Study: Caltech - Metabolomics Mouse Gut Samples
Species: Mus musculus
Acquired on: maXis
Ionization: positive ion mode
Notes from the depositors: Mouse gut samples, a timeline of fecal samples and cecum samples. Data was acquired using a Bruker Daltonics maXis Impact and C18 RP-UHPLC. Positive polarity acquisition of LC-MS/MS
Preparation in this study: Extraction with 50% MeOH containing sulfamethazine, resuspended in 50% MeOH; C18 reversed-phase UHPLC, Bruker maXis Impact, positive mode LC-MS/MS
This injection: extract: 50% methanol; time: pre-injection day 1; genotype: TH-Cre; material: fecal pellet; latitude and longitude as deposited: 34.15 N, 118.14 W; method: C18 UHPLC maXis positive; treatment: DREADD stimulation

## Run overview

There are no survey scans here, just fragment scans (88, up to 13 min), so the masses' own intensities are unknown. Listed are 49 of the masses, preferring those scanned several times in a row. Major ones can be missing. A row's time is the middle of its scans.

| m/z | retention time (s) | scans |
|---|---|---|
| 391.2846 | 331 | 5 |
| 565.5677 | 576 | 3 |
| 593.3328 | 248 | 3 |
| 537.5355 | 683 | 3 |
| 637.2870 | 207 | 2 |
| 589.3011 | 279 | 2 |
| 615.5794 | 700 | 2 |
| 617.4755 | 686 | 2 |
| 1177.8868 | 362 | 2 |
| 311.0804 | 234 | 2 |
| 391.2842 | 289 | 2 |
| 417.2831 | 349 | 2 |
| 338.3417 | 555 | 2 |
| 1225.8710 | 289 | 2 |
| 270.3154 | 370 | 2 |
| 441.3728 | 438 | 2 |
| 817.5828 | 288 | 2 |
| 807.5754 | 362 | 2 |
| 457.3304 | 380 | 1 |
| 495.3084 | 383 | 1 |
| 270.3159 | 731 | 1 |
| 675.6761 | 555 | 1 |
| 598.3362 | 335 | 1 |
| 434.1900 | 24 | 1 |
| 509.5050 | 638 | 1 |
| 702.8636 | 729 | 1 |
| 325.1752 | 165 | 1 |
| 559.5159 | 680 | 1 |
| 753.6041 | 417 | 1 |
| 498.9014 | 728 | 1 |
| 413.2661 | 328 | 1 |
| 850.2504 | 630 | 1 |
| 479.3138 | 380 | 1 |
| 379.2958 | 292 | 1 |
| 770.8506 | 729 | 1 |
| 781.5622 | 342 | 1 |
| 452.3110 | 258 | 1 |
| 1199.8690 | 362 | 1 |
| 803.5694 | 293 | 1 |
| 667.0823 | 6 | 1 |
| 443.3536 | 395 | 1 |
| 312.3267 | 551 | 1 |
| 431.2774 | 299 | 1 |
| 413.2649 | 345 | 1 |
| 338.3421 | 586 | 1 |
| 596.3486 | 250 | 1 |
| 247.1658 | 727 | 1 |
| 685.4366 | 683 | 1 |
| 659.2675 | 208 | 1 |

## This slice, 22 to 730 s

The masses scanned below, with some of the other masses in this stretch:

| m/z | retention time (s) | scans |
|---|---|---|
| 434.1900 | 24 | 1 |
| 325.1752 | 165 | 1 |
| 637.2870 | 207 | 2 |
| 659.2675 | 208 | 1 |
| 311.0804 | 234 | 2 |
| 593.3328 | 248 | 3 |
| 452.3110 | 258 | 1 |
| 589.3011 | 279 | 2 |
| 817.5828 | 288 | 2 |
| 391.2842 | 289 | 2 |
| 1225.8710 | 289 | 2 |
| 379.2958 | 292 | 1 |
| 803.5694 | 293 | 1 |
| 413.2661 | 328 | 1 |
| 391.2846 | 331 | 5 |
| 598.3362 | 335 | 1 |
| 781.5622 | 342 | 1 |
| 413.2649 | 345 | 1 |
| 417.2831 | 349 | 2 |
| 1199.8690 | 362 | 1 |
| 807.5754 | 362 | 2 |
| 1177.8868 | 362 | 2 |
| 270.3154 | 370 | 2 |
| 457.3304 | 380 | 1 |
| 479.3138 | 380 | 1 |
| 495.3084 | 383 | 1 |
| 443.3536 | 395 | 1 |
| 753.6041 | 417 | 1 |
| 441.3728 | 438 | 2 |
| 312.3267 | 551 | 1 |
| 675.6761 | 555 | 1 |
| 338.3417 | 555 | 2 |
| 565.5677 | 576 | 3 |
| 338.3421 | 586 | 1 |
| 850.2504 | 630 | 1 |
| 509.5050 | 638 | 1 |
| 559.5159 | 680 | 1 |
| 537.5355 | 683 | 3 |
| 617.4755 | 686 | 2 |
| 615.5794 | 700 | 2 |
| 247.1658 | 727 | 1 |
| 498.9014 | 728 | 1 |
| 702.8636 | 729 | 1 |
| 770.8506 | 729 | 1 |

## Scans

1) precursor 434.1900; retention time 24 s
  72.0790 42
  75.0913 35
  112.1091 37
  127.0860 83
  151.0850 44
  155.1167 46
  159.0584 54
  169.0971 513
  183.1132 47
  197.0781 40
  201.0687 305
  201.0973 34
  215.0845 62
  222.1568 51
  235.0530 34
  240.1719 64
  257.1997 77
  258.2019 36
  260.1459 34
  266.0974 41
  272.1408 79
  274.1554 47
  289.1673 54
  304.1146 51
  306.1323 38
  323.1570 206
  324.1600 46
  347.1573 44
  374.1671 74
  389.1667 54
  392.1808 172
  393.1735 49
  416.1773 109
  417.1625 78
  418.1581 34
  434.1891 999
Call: Ion C17H32N5O4S2+, likely [M+H]+ of C17H31N5O4S2; structure open. This scan alone may not settle the call.
Fragment ions:
  m/z 75.0913 C3H11N2+
  m/z 127.0860 C6H11N2O+
  m/z 151.0850 C8H11N2O+
  m/z 155.1167 C8H15N2O+
  m/z 159.0584 C6H11N2OS+
  m/z 169.0971 C8H13N2O2+
  m/z 201.0973 C7H13N4O3+
  m/z 235.0530 C11H11N2O2S+
  m/z 266.0974 C9H20N3O2S2+
  m/z 272.1408 C12H22N3O2S+
  m/z 289.1673 C12H25N4O2S+
  m/z 374.1671 C15H28N5O2S2+ (loss of C2H4O2)
  m/z 389.1667 C16H29N4O3S2+ (loss of CH3NO)
  m/z 416.1773 C17H30N5O3S2+ (loss of H2O)
  m/z 417.1625 C17H29N4O4S2+ (loss of NH3)
  m/z 418.1581 C16H28N5O4S2+ (loss of CH4)
  m/z 434.1891 C17H32N5O4S2+ (precursor)

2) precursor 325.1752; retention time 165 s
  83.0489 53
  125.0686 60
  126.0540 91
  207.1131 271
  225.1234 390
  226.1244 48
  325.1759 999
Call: Ion C16H25N2O5+, likely [M+H]+ of C16H24N2O5; structure open. This scan alone may not settle the call.
Chance of each structure for C16H24N2O5 [M+H]+:
  Z-DAP(BOC)-OL, CC(C)(C)OC(=O)NCC(CO)NC(=O)OCc1ccccc1: 0.09
  CC(C)(C)OC(=O)NC(CO)CNC(=O)OCc1ccccc1: 0.06
  none of these: 0.85
Fragment ions:
  m/z 83.0489 C5H7O+
  m/z 126.0540 C6H8NO2+
  m/z 207.1131 C11H15N2O2+
  m/z 225.1234 C11H17N2O3+
  m/z 325.1759 C16H25N2O5+ (precursor)

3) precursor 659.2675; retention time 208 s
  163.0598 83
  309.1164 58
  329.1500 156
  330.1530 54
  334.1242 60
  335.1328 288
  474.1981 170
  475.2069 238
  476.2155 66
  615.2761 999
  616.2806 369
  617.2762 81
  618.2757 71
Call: Ion C33H40N4NaO9+, likely [M+Na]+ of C33H40N4O9; structure open. This ion alone may not settle the call.
Fragment ions:
  m/z 615.2761 C32H40N4NaO7+ (loss of CO2)

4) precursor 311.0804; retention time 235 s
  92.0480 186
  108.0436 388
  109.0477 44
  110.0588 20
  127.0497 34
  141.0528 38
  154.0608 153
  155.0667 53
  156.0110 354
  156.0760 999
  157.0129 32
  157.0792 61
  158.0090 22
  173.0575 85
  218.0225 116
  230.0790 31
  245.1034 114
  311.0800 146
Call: [M+H]+ of C12H14N4O4S, probably Sulfadimethoxine, COc1cc(NS(=O)(=O)c2ccc(N)cc2)nc(OC)n1. Likely class: Benzene and substituted derivatives.
Chance of each structure for C12H14N4O4S [M+H]+:
  Sulfadimethoxine, COc1cc(NS(=O)(=O)c2ccc(N)cc2)nc(OC)n1: 0.79
  sulphamoprine, COc1cc(OC)nc(NS(=O)(=O)c2ccc(N)cc2)n1: 0.09
  Sulfadoxine, COc1ncnc(NS(=O)(=O)c2ccc(N)cc2)c1OC: 0.05
  none of these: 0.07
Fragment ions:
  m/z 92.0480 C6H6N+ from *c1ccc(N)cc1
  m/z 108.0436 C6H6NO+
  m/z 154.0608 C6H8N3O2+ from *Nc1cc(OC)nc(OC)n1
  m/z 156.0110 C6H6NO2S+ from *S(=O)(=O)c1ccc(N)cc1
  m/z 156.0760 C6H10N3O2+ from *Nc1cc(OC)nc(OC)n1
  m/z 218.0225 C6H8N3O4S+ from *S(=O)(=O)Nc1cc(OC)nc(OC)n1
  m/z 245.1034 C12H13N4O2+ (loss of H2O2S)
  m/z 311.0800 C12H15N4O4S+ (precursor)

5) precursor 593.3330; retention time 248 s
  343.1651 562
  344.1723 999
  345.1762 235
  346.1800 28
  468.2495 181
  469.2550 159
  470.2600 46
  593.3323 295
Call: Ion C33H45N4O6+, likely [M+H]+ of C33H44N4O6; structure open.
Chance of each structure for C33H44N4O6 [M+H]+:
  CCC1=C(C)C(Cc2[nH]c(C=C3N=C(CC4NC(=O)C(C)C4CC)C(C)=C3CCC(=O)O)c(CCC(=O)O)c2C)NC1=O (in silico): 0.16
  none of these: 0.84
Fragment ions:
  m/z 344.1723 C22H22N3O+
  m/z 469.2550 C28H37O6+
  m/z 593.3323 C33H45N4O6+ (precursor)

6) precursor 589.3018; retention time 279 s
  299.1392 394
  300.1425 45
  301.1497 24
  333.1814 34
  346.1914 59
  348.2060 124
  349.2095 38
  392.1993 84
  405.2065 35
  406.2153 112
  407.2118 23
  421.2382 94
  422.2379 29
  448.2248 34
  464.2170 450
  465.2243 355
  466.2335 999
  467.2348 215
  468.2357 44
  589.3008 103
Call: Ion C33H41N4O6+, likely [M+H]+ of C33H40N4O6; structure open.
Chance of each structure for C33H40N4O6 [M+H]+:
  CC=C1C(=CC2=NC(=Cc3[nH]c(CC4NC(=O)C(CC)=C4C)c(C)c3CCC(=O)O)C(CCC(=O)O)=C2C)NC(=O)C1C (in silico): 0.13
  none of these: 0.87
Fragment ions:
  m/z 348.2060 C22H26N3O+
  m/z 392.1993 C28H26NO+
  m/z 406.2153 C29H28NO+
  m/z 421.2382 C28H29N4+
  m/z 465.2243 C28H33O6+
  m/z 589.3008 C33H41N4O6+ (precursor)

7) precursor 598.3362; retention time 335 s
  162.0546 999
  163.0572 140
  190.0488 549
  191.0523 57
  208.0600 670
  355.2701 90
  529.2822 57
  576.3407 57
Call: Formula candidates: C31H52NO8S+ 0.09. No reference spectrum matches.

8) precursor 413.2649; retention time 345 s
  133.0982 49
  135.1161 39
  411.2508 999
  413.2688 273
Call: Tentative composition C24H38NaO4+. This scan alone may not settle the call.

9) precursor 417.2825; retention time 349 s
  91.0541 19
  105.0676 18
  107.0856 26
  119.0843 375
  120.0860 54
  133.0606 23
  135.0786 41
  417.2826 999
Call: Tentative composition C20H42NaO7+. This ion alone may not settle the call.
Fragment ions:
  m/z 91.0541 C7H7+
  m/z 107.0856 C8H11+
  m/z 119.0843 C9H11+
  m/z 135.0786 C9H11O+
  m/z 417.2826 C20H42NaO7+ (precursor)

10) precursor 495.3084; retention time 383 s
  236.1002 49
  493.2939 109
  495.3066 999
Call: Tentative composition C29H44NaO5+. This scan alone may not settle the call.

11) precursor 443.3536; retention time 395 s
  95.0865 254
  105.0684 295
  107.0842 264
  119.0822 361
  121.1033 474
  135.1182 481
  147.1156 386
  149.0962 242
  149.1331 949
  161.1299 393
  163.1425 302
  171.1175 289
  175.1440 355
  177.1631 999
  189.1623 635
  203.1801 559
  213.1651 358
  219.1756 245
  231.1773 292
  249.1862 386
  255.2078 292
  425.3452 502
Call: Tentative composition C29H47O3+. This scan alone may not settle the call.

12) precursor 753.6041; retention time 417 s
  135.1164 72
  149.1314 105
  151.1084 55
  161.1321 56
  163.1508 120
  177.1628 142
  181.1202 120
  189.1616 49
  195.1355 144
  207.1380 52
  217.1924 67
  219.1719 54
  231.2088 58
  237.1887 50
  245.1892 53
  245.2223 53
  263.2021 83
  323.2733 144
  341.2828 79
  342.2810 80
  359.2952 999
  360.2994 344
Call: The ion is C48H81O6+.

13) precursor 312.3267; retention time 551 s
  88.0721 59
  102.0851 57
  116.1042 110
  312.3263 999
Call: Tentative composition C20H42NO+.

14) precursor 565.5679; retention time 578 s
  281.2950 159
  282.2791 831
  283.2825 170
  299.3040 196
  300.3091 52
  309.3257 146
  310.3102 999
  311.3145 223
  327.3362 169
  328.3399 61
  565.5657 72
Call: Likely N-[2-(hexadecanoylamino)ethyl]octadecanamide, CCCCCCCCCCCCCCCCCC(=O)NCCNC(=O)CCCCCCCCCCCCCCC or a close isomer (C36H72N2O2, [M+H]+).
Fragment ions:
  m/z 281.2950 C18H37N2+
  m/z 282.2791 C18H36NO+
  m/z 299.3040 C18H39N2O+
  m/z 309.3257 C20H41N2+
  m/z 310.3102 C20H40NO+
  m/z 327.3362 C20H43N2O+
  m/z 565.5657 C36H73N2O2+ (precursor)

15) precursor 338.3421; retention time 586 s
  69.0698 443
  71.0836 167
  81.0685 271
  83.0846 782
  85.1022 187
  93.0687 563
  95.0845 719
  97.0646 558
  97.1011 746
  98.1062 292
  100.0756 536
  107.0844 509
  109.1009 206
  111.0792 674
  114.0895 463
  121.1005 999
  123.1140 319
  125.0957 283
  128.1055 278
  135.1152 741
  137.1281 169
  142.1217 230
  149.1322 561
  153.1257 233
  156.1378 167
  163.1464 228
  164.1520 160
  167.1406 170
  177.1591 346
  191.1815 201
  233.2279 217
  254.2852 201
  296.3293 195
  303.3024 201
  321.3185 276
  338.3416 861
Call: Ion C22H44NO+, likely [M+H]+ of C22H43NO; structure open.
Fragment ions:
  m/z 69.0698 C5H9+
  m/z 81.0685 C6H9+
  m/z 83.0846 C6H11+
  m/z 93.0687 C7H9+
  m/z 95.0845 C7H11+
  m/z 97.0646 C6H9O+
  m/z 97.1011 C7H13+
  m/z 100.0756 C5H10NO+
  m/z 107.0844 C8H11+
  m/z 109.1009 C8H13+
  m/z 111.0792 C7H11O+
  m/z 121.1005 C9H13+
  m/z 125.0957 C8H13O+
  m/z 128.1055 C7H14NO+
  m/z 135.1152 C10H15+
  m/z 142.1217 C8H16NO+
  m/z 149.1322 C11H17+
  m/z 153.1257 C10H17O+
  m/z 156.1378 C9H18NO+
  m/z 163.1464 C12H19+
  m/z 296.3293 C20H42N+ (loss of C2H2O)
  m/z 303.3024 C22H39+ (loss of H2O + NH3)
  m/z 338.3416 C22H44NO+ (precursor)

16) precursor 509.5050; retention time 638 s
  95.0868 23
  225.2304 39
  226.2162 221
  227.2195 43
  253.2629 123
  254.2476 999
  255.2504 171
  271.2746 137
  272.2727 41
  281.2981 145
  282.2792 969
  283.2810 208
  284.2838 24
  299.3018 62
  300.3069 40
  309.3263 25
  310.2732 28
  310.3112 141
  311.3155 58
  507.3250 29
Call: Tentatively N-[2-(tetradecanoylamino)ethyl]hexadecanamide, CCCCCCCCCCCCCCCC(=O)NCCNC(=O)CCCCCCCCCCCCC or a related isomer (C32H64N2O2, [M+H]+). Likely class: Fatty Acyls.
Fragment ions:
  m/z 226.2162 C14H28NO+
  m/z 253.2629 C16H33N2+
  m/z 254.2476 C16H32NO+
  m/z 271.2746 C16H35N2O+
  m/z 282.2792 C18H36NO+
  m/z 299.3018 C18H39N2O+

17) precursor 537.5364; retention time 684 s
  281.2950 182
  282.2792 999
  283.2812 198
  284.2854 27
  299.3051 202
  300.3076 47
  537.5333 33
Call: Tentatively N-[2-(hexadecanoylamino)ethyl]hexadecanamide, CCCCCCCCCCCCCCCC(=O)NCCNC(=O)CCCCCCCCCCCCCCC or a related isomer (C34H68N2O2, [M+H]+).
Fragment ions:
  m/z 281.2950 C18H37N2+
  m/z 282.2792 C18H36NO+
  m/z 299.3051 C18H39N2O+
  m/z 537.5333 C34H69N2O2+ (precursor)

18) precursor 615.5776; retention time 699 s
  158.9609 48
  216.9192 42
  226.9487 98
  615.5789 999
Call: Reads as inorganic or metal-containing ion. This scan alone may not settle the call.

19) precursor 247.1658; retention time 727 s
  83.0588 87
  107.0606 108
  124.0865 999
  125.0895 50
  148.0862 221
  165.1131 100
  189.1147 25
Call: Tentative composition C12H19N6+.
Fragment ions:
  m/z 83.0588 C4H7N2+
  m/z 107.0606 C6H7N2+
  m/z 124.0865 C6H10N3+
  m/z 148.0862 C8H10N3+ (loss of C4H9N3)
  m/z 165.1131 C8H13N4+ (loss of C4H6N2)

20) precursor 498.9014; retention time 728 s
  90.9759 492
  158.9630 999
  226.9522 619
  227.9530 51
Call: Reads as salt cluster ion.

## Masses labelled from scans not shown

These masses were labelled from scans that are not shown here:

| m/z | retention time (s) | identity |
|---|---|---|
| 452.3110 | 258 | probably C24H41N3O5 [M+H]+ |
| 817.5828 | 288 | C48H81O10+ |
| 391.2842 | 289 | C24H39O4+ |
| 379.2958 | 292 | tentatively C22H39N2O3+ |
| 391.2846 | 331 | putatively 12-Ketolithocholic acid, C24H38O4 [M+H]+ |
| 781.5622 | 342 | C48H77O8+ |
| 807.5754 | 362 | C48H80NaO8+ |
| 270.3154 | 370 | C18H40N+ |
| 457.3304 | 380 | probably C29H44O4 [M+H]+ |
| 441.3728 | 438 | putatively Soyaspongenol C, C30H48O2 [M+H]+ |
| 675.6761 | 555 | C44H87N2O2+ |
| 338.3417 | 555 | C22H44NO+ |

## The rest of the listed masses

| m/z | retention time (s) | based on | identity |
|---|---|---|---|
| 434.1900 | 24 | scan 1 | probably C17H31N5O4S2 [M+H]+ |
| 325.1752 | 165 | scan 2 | probably C16H24N2O5 [M+H]+ |
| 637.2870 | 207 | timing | probably [M+H]+ of the molecule that gives 659.2675 (C33H40N4O9) |
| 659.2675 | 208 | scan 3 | probably C33H40N4O9 [M+Na]+ |
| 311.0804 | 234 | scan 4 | likely Sulfadimethoxine, C12H14N4O4S [M+H]+, often an added standard |
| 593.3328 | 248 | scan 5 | probably C33H44N4O6 [M+H]+ |
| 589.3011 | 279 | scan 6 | probably C33H40N4O6 [M+H]+ |
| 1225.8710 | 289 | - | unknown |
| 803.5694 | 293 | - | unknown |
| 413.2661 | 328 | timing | probably [M+Na]+ of the molecule that gives 391.2846 (putatively 12-Ketolithocholic acid) |
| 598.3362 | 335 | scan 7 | unknown |
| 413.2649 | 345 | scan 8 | tentatively C24H38NaO4+ |
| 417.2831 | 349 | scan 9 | tentatively C20H42NaO7+ |
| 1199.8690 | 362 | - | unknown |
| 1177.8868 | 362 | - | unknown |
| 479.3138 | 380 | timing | probably [M+Na]+ of the molecule that gives 457.3304 (C29H44O4) |
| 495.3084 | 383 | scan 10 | tentatively C29H44NaO5+ |
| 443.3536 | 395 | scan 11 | tentatively C29H47O3+ |
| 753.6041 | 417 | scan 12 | probably C48H81O6+ |
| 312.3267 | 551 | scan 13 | tentatively C20H42NO+ |
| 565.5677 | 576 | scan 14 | likely N-[2-(hexadecanoylamino)ethyl]octadecanamide or an isomer, C36H72N2O2 [M+H]+, usually a lab contaminant |
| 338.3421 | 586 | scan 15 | probably C22H43NO [M+H]+ |
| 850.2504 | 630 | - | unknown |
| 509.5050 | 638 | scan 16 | tentatively N-[2-(tetradecanoylamino)ethyl]hexadecanamide or an isomer, C32H64N2O2 [M+H]+, usually a lab contaminant |
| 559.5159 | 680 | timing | probably [M+Na]+ of the molecule that gives 537.5355 (tentatively N-[2-(hexadecanoylamino)ethyl]hexadecanamide or an isomer), usually a lab contaminant |
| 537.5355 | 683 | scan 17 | tentatively N-[2-(hexadecanoylamino)ethyl]hexadecanamide or an isomer, C34H68N2O2 [M+H]+, usually a lab contaminant |
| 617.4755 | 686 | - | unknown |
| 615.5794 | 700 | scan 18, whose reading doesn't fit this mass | unknown |
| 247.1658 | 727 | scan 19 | tentatively C12H19N6+ |
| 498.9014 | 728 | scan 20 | probably a salt cluster ion |
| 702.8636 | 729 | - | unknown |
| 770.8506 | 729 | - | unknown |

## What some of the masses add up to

- At 208 s, 2 masses probably come from one molecule, C33H40N4O9: 659.2675 [M+Na]+ and 637.2870 [M+H]+.
- At 331 s, 2 masses probably come from one molecule, putatively 12-Ketolithocholic acid (C24H38O4): 391.2846 [M+H]+ and 413.2661 [M+Na]+.
- At 380 s, 2 masses probably come from one molecule, C29H44O4: 457.3304 [M+H]+ and 479.3138 [M+Na]+.
- At 683 s, 2 masses probably come from one molecule, tentatively N-[2-(hexadecanoylamino)ethyl]hexadecanamide or an isomer (C34H68N2O2), usually a lab contaminant: 537.5355 [M+H]+ and 559.5159 [M+Na]+.